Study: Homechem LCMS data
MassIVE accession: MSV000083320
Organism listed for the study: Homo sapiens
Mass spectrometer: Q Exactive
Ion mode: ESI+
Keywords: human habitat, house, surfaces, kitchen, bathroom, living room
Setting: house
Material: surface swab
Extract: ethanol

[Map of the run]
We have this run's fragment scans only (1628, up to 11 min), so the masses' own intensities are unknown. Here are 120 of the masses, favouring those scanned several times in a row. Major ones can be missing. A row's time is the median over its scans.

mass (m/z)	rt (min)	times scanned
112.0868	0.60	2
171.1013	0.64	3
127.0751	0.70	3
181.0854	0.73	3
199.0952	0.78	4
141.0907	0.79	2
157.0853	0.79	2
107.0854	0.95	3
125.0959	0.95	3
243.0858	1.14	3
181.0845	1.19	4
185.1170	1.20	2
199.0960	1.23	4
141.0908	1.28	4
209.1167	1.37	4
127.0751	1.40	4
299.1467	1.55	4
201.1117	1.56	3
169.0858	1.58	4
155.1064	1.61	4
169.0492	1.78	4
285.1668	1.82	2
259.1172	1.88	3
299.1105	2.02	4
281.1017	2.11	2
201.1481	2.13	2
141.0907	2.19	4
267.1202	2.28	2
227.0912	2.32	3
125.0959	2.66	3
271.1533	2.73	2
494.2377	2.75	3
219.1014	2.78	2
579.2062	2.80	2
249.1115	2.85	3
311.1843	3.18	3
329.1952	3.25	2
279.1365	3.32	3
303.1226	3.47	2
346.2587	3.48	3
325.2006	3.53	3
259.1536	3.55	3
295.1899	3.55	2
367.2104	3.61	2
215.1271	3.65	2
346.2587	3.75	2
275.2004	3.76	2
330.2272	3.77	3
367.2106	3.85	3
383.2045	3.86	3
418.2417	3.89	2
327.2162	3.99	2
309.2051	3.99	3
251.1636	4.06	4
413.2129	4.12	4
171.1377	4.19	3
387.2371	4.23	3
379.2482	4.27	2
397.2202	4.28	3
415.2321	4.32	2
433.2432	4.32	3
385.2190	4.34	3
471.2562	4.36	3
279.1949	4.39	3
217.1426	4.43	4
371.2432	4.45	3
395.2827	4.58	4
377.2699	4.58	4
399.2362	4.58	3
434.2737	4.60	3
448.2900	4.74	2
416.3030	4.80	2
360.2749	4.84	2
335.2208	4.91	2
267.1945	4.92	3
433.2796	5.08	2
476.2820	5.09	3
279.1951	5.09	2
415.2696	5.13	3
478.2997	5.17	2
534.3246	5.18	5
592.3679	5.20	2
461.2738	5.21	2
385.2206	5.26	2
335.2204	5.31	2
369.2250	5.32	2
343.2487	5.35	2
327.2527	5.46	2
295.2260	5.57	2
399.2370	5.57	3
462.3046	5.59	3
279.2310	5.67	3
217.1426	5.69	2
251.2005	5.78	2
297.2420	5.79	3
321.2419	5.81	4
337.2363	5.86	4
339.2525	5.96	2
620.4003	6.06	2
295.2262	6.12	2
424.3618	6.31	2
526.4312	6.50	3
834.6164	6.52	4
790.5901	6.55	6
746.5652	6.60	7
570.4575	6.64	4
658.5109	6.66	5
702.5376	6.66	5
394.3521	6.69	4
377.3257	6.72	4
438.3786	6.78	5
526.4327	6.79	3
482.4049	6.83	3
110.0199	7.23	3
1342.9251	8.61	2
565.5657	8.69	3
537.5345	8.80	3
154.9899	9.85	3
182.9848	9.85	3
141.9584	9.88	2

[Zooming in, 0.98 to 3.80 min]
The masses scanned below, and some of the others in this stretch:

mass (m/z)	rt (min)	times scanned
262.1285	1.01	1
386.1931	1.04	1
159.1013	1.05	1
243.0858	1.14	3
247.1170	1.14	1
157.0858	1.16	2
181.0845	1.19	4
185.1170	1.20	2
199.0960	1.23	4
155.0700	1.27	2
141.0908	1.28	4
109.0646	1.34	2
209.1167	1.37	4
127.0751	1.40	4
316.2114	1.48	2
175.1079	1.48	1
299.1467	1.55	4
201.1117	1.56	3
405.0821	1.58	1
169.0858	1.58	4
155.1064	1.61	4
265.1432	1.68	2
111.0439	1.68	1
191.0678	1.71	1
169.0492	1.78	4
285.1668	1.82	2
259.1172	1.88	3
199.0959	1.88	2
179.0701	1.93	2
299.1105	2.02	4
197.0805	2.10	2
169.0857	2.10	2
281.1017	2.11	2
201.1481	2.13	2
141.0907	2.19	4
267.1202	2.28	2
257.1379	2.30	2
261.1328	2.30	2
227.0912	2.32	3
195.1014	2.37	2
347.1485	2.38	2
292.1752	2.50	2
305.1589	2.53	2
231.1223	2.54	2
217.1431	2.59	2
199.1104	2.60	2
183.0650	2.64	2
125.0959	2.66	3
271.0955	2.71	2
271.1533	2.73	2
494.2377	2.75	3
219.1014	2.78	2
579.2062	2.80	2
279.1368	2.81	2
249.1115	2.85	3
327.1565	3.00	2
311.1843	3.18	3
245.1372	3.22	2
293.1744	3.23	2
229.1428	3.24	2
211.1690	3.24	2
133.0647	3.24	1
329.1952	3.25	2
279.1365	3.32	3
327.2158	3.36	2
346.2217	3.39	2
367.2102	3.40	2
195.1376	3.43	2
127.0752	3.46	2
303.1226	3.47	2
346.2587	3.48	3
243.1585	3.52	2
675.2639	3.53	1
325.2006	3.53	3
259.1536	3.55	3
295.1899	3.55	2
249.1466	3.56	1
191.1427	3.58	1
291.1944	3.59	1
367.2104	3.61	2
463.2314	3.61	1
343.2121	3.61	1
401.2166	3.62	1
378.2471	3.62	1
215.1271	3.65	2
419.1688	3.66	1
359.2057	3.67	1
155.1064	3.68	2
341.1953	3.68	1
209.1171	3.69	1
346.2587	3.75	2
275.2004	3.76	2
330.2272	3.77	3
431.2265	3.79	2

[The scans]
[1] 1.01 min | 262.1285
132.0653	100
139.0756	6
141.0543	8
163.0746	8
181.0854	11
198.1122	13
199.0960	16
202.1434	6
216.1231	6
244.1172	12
Ion C11H20NO6+, likely [M+H]+ of C11H19NO6; structure open. Likely class: Carboxylic acids and derivatives.
Fragment ions: m/z 132.0653 C5H10NO3+ | m/z 139.0756 C8H11O2+ | m/z 141.0543 C7H9O3+ | m/z 163.0746 C10H11O2+ | m/z 181.0854 C10H13O3+ | m/z 198.1122 C10H16NO3+ | m/z 199.0960 C10H15O4+ | m/z 216.1231 C10H18NO4+ | m/z 244.1172 C11H18NO5+

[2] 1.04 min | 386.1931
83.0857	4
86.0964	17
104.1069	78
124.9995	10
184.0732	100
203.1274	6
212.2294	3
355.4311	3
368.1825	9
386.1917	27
Ion C15H33NO8P+, likely [M+H]+ of C15H32NO8P; structure open. Likely class: Glycerophospholipids.
Fragment ions: m/z 86.0964 C5H12N+ | m/z 104.1069 C5H14NO+ | m/z 124.9995 C2H6O4P+ | m/z 184.0732 C5H15NO4P+ | m/z 203.1274 C10H19O4+ | m/z 368.1825 C15H31NO7P+ | m/z 386.1917 precursor

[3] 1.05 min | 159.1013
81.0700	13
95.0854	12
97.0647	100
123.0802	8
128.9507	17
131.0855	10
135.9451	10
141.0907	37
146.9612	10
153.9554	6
Ion C8H15O3+, likely [M+H]+ of C8H14O3; structure open.
Fragment ions: m/z 81.0700 C6H9+ | m/z 95.0854 C7H11+ | m/z 97.0647 C6H9O+ | m/z 141.0907 C8H13O2+

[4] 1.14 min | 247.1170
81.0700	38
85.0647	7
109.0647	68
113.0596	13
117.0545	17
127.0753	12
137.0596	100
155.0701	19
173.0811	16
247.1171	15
Ion C11H19O6+, likely [M+H]+ of C11H18O6; structure open.
Fragment ions: m/z 81.0700 C6H9+ | m/z 85.0647 C5H9O+ | m/z 109.0647 C7H9O+ | m/z 113.0596 C6H9O2+ | m/z 117.0545 C5H9O3+ | m/z 127.0753 C7H11O2+ | m/z 137.0596 C8H9O2+ | m/z 155.0701 C8H11O3+ | m/z 173.0811 C8H13O4+ | m/z 247.1171 precursor

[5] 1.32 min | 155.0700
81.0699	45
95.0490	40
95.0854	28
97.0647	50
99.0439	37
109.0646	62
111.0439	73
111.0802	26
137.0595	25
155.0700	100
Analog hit: 2-(hydroxymethyl)benzoic acid | O=C(O)c1ccccc1CO | [M+H]+ | delta +2.0157 | +H2. Likely C8H10O3, observed as [M+H]+. Treat the relationship as a lead only.
Fragment ions: m/z 81.0699 C6H9+ | m/z 95.0490 C6H7O+ | m/z 97.0647 C6H9O+ | m/z 99.0439 C5H7O2+ | m/z 109.0646 C7H9O+ | m/z 111.0439 C6H7O2+ | m/z 111.0802 C7H11O+ | m/z 137.0595 C8H9O2+ | m/z 155.0700 precursor

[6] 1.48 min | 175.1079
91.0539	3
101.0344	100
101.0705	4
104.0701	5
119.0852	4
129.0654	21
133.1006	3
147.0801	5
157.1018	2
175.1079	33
Ion C7H15N2O3+, likely [M+H]+ of C7H14N2O3; structure open.
Fragment ions: m/z 101.0344 C3H5N2O2+ | m/z 104.0701 C4H10NO2+ | m/z 129.0654 C5H9N2O2+ | m/z 175.1079 precursor
Structure candidates for C7H14N2O3 [M+H]+, most likely first: 0.34 4,5-diethoxyimidazolidin-2-one, CCOC1NC(=O)NC1OCC | 0.66 not listed

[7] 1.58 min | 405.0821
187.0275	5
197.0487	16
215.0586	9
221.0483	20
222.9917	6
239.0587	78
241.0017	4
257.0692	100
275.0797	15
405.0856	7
Not annotated.

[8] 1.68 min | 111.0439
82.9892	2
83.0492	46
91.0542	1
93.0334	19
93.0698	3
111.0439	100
The ion is C6H7O2+. May be an in-source fragment.
Fragment ions: m/z 83.0492 C5H7O+ | m/z 93.0334 C6H5O+ | m/z 111.0439 precursor

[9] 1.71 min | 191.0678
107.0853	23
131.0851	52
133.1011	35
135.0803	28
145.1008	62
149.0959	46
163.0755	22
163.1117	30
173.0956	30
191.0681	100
The ion is C9H12NaO3+. This ion alone may not settle the call.

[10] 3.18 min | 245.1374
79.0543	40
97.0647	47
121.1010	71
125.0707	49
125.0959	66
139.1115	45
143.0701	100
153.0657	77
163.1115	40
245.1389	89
Tentative composition C12H21O5+.
Fragment ions: m/z 79.0543 C6H7+ | m/z 97.0647 C6H9O+ | m/z 139.1115 C9H15O+ | m/z 143.0701 C7H11O3+ | m/z 163.1115 C11H15O+ | m/z 245.1389 precursor

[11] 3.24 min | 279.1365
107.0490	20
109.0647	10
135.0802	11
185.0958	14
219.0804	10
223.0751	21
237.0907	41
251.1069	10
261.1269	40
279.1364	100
Tentative composition C19H19O2+. A better scan would help confirm this.
Fragment ions: m/z 107.0490 C7H7O+ | m/z 109.0647 C7H9O+ | m/z 185.0958 C13H13O+ | m/z 219.0804 C16H11O+ | m/z 223.0751 C15H11O2+ | m/z 237.0907 C16H13O2+ | m/z 251.1069 C17H15O2+ | m/z 261.1269 C19H17O+ | m/z 279.1364 precursor
Structure candidates, most likely first: 0.18 Oc1ccc2cc1Oc1ccc(cc1)CCC=CC=CC2 as [M+H]+ | 0.03 Oc1ccc2cc1Oc1ccc(cc1)CCC=CC(O)CC2 as [M+H-H2O]+ | 0.79 not listed

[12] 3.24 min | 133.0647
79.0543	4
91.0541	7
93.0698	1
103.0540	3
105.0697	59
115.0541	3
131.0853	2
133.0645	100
The ion is C9H9O+.
Fragment ions: m/z 79.0543 C6H7+ | m/z 91.0541 C7H7+ | m/z 103.0540 C8H7+ | m/z 105.0697 C8H9+ | m/z 115.0541 C9H7+ | m/z 133.0645 precursor

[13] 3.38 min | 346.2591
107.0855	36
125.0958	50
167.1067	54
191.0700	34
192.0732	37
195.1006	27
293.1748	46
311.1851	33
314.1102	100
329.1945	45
Tentative composition C18H36NO5+. A better scan would help confirm this.

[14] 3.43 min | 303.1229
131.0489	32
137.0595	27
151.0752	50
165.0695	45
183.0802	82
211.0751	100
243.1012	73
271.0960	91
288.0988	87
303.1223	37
Tentatively COc1ccc(C=Cc2cc(OC)c(O)c(OC)c2)cc1O or a related isomer (C17H18O5, [M+H]+).
Fragment ions: m/z 131.0489 C9H7O+ | m/z 137.0595 C8H9O2+ | m/z 151.0752 C9H11O2+ | m/z 165.0695 C13H9+ | m/z 183.0802 C13H11O+ | m/z 211.0751 C14H11O2+ | m/z 243.1012 C15H15O3+ | m/z 271.0960 C16H15O4+ | m/z 288.0988 C16H16O5+• | m/z 303.1223 precursor

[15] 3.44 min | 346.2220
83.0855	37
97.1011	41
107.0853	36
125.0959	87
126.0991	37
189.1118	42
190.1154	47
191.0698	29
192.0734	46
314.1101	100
Tentative composition C17H32NO6+. A better scan would help confirm this.
Fragment ions: m/z 83.0855 C6H11+ | m/z 97.1011 C7H13+ | m/z 107.0853 C8H11+ | m/z 189.1118 C9H17O4+

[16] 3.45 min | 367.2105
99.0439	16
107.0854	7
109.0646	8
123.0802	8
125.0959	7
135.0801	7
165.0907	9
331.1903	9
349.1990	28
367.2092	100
The ion is C20H31O6+.
Fragment ions: m/z 99.0439 C5H7O2+ | m/z 107.0854 C8H11+ | m/z 109.0646 C7H9O+ | m/z 165.0907 C10H13O2+ | m/z 331.1903 C20H27O4+ | m/z 367.2092 precursor

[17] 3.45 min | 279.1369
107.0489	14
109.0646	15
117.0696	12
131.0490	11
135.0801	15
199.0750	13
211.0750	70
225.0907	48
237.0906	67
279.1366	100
Tentative composition C19H19O2+.
Fragment ions: m/z 107.0489 C7H7O+ | m/z 109.0646 C7H9O+ | m/z 117.0696 C9H9+ | m/z 131.0490 C9H7O+ | m/z 199.0750 C13H11O2+ | m/z 211.0750 C14H11O2+ | m/z 225.0907 C15H13O2+ | m/z 237.0906 C16H13O2+ | m/z 279.1366 precursor
Structure candidates, most likely first: 0.05 Oc1ccc2cc1Oc1ccc(cc1)CCC(O)CCC=C2 as [M+H-H2O]+ (in silico) | 0.04 Oc1ccc2cc1Oc1ccc(cc1)CCC=CC=CC2 as [M+H]+ | 0.03 Oc1ccc2cc1Oc1ccc(cc1)CCC=CC(O)CC2 as [M+H-H2O]+ | 0.88 not listed

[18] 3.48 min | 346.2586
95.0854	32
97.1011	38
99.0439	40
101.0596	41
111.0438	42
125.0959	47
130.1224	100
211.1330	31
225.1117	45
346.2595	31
Tentative composition C18H36NO5+. A better scan would help confirm this.
Fragment ions: m/z 95.0854 C7H11+ | m/z 97.1011 C7H13+ | m/z 99.0439 C5H7O2+ | m/z 101.0596 C5H9O2+ | m/z 111.0438 C6H7O2+ | m/z 346.2595 precursor

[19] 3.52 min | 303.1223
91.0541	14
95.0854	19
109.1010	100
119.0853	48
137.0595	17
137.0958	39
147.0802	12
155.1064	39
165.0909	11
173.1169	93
The ion is C17H19O5+. A better scan would help confirm this.
Fragment ions: m/z 91.0541 C7H7+ | m/z 95.0854 C7H11+ | m/z 109.1010 C8H13+ | m/z 119.0853 C9H11+ | m/z 137.0595 C8H9O2+ | m/z 137.0958 C9H13O+ | m/z 147.0802 C10H11O+ | m/z 155.1064 C9H15O2+ | m/z 165.0909 C10H13O2+

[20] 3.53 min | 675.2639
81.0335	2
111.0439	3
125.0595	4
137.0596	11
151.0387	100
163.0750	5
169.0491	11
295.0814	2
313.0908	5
Tentatively COc1cc(CC(CO)C(CO)Cc2ccc(OC3OC(COC(=O)c4ccc(O)c(OC)c4)C(O)C(O)C3O)c(OC)c2)ccc1O or a related isomer (C34H42O14, [M+H]+). Likely class: Lignan glycosides.
Fragment ions: m/z 125.0595 C7H9O2+ | m/z 137.0596 C8H9O2+ | m/z 151.0387 C8H7O3+ | m/z 163.0750 C10H11O2+ | m/z 169.0491 C8H9O4+ | m/z 313.0908 C14H17O8+
Structure candidates for C34H42O14 [M+H]+, most likely first: 0.41 COc1cc(CC(CO)C(CO)Cc2ccc(OC3OC(COC(=O)c4ccc(O)c(OC)c4)C(O)C(O)C3O)c(OC)c2)ccc1O | 0.59 not listed

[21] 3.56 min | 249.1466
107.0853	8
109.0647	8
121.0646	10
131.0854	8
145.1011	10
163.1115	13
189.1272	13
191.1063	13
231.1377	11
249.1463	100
Tentative composition C13H22NaO3+. This ion alone may not settle the call.
Fragment ions: m/z 107.0853 C8H11+ | m/z 109.0647 C7H9O+ | m/z 121.0646 C8H9O+ | m/z 131.0854 C10H11+ | m/z 145.1011 C11H13+ | m/z 163.1115 C11H15O+ | m/z 189.1272 C13H17O+ | m/z 249.1463 precursor

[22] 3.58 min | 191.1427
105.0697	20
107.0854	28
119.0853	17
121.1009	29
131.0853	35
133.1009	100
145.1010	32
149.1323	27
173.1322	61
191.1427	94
The ion is C13H19O+.
Fragment ions: m/z 105.0697 C8H9+ | m/z 107.0854 C8H11+ | m/z 119.0853 C9H11+ | m/z 131.0853 C10H11+ | m/z 133.1009 C10H13+ | m/z 145.1010 C11H13+ | m/z 149.1323 C11H17+ | m/z 173.1322 C13H17+ | m/z 191.1427 precursor

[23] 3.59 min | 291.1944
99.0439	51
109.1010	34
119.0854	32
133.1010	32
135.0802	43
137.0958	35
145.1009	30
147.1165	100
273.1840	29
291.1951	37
Ion C18H27O3+, likely [M+H]+ of C18H26O3; structure open.
Fragment ions: m/z 99.0439 C5H7O2+ | m/z 109.1010 C8H13+ | m/z 119.0854 C9H11+ | m/z 133.1010 C10H13+ | m/z 137.0958 C9H13O+ | m/z 145.1009 C11H13+ | m/z 147.1165 C11H15+ | m/z 273.1840 C18H25O2+ | m/z 291.1951 precursor

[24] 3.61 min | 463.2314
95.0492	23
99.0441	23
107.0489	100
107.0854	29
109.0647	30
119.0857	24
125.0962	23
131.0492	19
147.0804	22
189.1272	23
Tentative composition C25H35O8+.
Fragment ions: m/z 95.0492 C6H7O+ | m/z 99.0441 C5H7O2+ | m/z 107.0489 C7H7O+ | m/z 107.0854 C8H11+ | m/z 109.0647 C7H9O+ | m/z 119.0857 C9H11+ | m/z 131.0492 C9H7O+ | m/z 147.0804 C10H11O+ | m/z 189.1272 C13H17O+

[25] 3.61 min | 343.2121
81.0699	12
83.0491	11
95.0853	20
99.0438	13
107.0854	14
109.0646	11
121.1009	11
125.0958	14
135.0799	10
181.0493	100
Tentative composition C18H31O6+.
Fragment ions: m/z 81.0699 C6H9+ | m/z 83.0491 C5H7O+ | m/z 95.0853 C7H11+ | m/z 99.0438 C5H7O2+ | m/z 107.0854 C8H11+ | m/z 109.0646 C7H9O+ | m/z 181.0493 C9H9O4+

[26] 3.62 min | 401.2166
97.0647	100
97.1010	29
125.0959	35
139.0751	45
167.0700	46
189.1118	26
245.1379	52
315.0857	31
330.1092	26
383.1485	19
Tentative composition C20H33O8+. This spectrum alone may not be enough to confirm it.
Fragment ions: m/z 97.0647 C6H9O+ | m/z 97.1010 C7H13+ | m/z 139.0751 C8H11O2+ | m/z 167.0700 C9H11O3+ | m/z 189.1118 C9H17O4+ | m/z 245.1379 C12H21O5+

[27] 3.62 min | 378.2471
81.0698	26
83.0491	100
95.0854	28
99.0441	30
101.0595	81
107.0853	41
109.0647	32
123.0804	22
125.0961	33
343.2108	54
Ion C18H36NO7+, likely [M+NH4]+ of C18H32O7; structure open.
Fragment ions: m/z 81.0698 C6H9+ | m/z 83.0491 C5H7O+ | m/z 95.0854 C7H11+ | m/z 99.0441 C5H7O2+ | m/z 101.0595 C5H9O2+ | m/z 107.0853 C8H11+ | m/z 109.0647 C7H9O+ | m/z 343.2108 C18H31O6+

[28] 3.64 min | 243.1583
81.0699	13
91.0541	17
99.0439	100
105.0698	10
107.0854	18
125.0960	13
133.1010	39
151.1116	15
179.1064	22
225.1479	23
Ion C13H23O4+, likely [M+H]+ of C13H22O4; structure open.
Fragment ions: m/z 81.0699 C6H9+ | m/z 91.0541 C7H7+ | m/z 99.0439 C5H7O2+ | m/z 105.0698 C8H9+ | m/z 107.0854 C8H11+ | m/z 133.1010 C10H13+ | m/z 151.1116 C10H15O+ | m/z 179.1064 C11H15O2+ | m/z 225.1479 C13H21O3+

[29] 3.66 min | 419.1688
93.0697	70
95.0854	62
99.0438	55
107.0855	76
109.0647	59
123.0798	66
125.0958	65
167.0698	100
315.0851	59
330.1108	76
syringaresinol, COc1cc(C2OCC3C(c4cc(OC)c(O)c(OC)c4)OCC23)cc(OC)c1O or a close isomer (C22H26O8, [M+H]+).
Fragment ions: m/z 93.0697 C7H9+ | m/z 95.0854 C7H11+ | m/z 99.0438 C5H7O2+ | m/z 107.0855 C8H11+ | m/z 109.0647 C7H9O+ | m/z 167.0698 C9H11O3+ | m/z 315.0851 C17H15O6+
Structure candidates for C22H26O8 [M+H]+, most likely first: 0.49 syringaresinol, COc1cc(C2OCC3C(c4cc(OC)c(O)c(OC)c4)OCC23)cc(OC)c1O | 0.51 not listed

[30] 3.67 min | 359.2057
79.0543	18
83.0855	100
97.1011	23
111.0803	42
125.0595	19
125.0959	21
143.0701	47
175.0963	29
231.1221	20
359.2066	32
The ion is C18H31O7+.
Fragment ions: m/z 79.0543 C6H7+ | m/z 83.0855 C6H11+ | m/z 97.1011 C7H13+ | m/z 111.0803 C7H11O+ | m/z 125.0595 C7H9O2+ | m/z 143.0701 C7H11O3+ | m/z 175.0963 C8H15O4+ | m/z 231.1221 C11H19O5+ | m/z 359.2066 precursor

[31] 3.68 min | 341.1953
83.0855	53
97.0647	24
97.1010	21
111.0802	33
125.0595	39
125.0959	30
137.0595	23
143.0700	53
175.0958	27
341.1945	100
The ion is C18H29O6+.
Fragment ions: m/z 83.0855 C6H11+ | m/z 97.0647 C6H9O+ | m/z 97.1010 C7H13+ | m/z 111.0802 C7H11O+ | m/z 125.0595 C7H9O2+ | m/z 137.0595 C8H9O2+ | m/z 143.0700 C7H11O3+ | m/z 175.0958 C8H15O4+ | m/z 341.1945 precursor

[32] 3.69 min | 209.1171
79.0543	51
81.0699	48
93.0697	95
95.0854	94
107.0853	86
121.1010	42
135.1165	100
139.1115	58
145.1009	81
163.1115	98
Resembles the [M+H]+ spectrum of Dihydroactinidiolide (CC1(C)CCCC2(C)OC(=O)C=C12, m/z 181.1223); the precursor differs by +CO. Likely C12H16O3, observed as [M+H]+. Treat the relationship as a lead only.
Fragment ions: m/z 79.0543 C6H7+ | m/z 81.0699 C6H9+ | m/z 93.0697 C7H9+ | m/z 95.0854 C7H11+ | m/z 107.0853 C8H11+ | m/z 135.1165 C10H15+ | m/z 145.1009 C11H13+ | m/z 163.1115 C11H15O+

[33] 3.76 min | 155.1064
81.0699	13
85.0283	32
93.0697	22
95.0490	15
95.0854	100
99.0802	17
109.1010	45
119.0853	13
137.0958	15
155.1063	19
The ion is C9H15O2+. May be an in-source fragment.
Fragment ions: m/z 81.0699 C6H9+ | m/z 85.0283 C4H5O2+ | m/z 93.0697 C7H9+ | m/z 95.0490 C6H7O+ | m/z 95.0854 C7H11+ | m/z 99.0802 C6H11O+ | m/z 109.1010 C8H13+ | m/z 119.0853 C9H11+ | m/z 137.0958 C9H13O+ | m/z 155.1063 precursor

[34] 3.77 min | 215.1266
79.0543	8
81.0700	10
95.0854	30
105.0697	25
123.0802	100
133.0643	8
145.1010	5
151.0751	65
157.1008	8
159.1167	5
The ion is C11H19O4+. May be an in-source fragment.
Fragment ions: m/z 79.0543 C6H7+ | m/z 81.0700 C6H9+ | m/z 95.0854 C7H11+ | m/z 105.0697 C8H9+ | m/z 133.0643 C9H9O+ | m/z 151.0751 C9H11O2+

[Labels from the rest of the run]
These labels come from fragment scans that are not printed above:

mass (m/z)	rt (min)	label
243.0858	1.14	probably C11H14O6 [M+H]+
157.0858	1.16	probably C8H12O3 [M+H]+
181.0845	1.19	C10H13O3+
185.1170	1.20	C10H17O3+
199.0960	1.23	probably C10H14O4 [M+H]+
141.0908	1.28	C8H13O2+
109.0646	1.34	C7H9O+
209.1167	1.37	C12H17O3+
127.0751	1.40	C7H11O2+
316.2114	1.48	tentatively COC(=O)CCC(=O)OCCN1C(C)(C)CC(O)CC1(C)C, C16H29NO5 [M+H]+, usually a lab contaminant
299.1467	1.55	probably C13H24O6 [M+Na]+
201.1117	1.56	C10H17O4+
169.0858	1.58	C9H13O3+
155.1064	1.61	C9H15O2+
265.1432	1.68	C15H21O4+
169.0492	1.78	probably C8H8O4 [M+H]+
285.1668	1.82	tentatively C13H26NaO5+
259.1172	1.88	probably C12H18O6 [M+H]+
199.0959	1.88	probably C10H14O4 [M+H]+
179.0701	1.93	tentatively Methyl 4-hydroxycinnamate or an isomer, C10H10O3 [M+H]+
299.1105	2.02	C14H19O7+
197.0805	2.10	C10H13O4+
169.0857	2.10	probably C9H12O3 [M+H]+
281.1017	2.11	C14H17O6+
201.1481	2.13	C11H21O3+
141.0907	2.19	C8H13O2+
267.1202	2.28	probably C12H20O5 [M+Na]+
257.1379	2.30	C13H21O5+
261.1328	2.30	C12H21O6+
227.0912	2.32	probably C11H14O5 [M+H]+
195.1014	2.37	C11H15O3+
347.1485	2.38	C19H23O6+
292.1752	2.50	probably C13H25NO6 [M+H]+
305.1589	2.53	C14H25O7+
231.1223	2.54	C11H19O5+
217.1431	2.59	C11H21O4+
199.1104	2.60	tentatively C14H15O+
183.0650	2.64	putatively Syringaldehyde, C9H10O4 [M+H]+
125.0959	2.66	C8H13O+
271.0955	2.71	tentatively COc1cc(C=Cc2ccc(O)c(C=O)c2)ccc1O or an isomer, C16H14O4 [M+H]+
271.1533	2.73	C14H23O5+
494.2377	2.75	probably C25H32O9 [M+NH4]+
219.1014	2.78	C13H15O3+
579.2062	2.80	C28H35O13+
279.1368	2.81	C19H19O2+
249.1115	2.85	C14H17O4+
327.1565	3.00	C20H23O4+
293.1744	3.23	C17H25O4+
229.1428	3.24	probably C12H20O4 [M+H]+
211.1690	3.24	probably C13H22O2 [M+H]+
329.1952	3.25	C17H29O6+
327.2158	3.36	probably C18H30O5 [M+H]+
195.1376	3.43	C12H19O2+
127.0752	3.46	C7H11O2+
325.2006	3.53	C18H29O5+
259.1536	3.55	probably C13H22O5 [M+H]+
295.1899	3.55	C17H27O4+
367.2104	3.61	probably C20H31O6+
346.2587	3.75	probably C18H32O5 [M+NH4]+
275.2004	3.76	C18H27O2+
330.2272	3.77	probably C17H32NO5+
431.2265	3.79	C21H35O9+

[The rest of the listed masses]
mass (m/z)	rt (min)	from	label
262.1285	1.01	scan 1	probably C11H19NO6 [M+H]+
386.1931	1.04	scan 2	probably C15H32NO8P [M+H]+
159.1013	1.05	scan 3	probably C8H14O3 [M+H]+
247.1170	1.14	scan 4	probably C11H18O6 [M+H]+
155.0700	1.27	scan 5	probably C8H10O3 [M+H]+
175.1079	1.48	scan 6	probably C7H14N2O3 [M+H]+
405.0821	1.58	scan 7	no label
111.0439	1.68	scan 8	C6H7O2+
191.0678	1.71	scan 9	probably C9H12NaO3+
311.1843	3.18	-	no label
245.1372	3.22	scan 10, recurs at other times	tentatively C12H21O5+ (perhaps background, or a peak's tail)
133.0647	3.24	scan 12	C9H9O+
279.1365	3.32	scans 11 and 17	tentatively C19H19O2+
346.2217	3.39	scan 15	tentatively C17H32NO6+
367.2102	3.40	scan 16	C20H31O6+
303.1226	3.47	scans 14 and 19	tentatively COc1ccc(C=Cc2cc(OC)c(O)c(OC)c2)cc1O or an isomer, C17H18O5 [M+H]+
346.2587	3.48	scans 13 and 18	tentatively C18H36NO5+
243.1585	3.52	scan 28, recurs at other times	probably C13H22O4 [M+H]+ (perhaps background, or a peak's tail)
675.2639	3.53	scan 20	tentatively COc1cc(CC(CO)C(CO)Cc2ccc(OC3OC(COC(=O)c4ccc(O)c(OC)c4)C(O)C(O)C3O)c(OC)c2)ccc1O or an isomer, C34H42O14 [M+H]+
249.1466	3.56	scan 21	tentatively C13H22NaO3+
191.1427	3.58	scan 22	C13H19O+
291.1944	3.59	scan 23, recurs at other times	probably C18H26O3 [M+H]+ (perhaps background, or a peak's tail)
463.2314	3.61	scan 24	tentatively C25H35O8+
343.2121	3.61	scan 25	tentatively C18H31O6+
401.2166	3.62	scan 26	tentatively C20H33O8+
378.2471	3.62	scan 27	probably C18H32O7 [M+NH4]+
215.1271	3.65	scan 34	C11H19O4+
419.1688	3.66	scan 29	syringaresinol or an isomer, C22H26O8 [M+H]+
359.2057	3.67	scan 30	C18H31O7+
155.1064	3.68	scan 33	C9H15O2+
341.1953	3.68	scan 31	C18H29O6+
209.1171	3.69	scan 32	probably C12H16O3 [M+H]+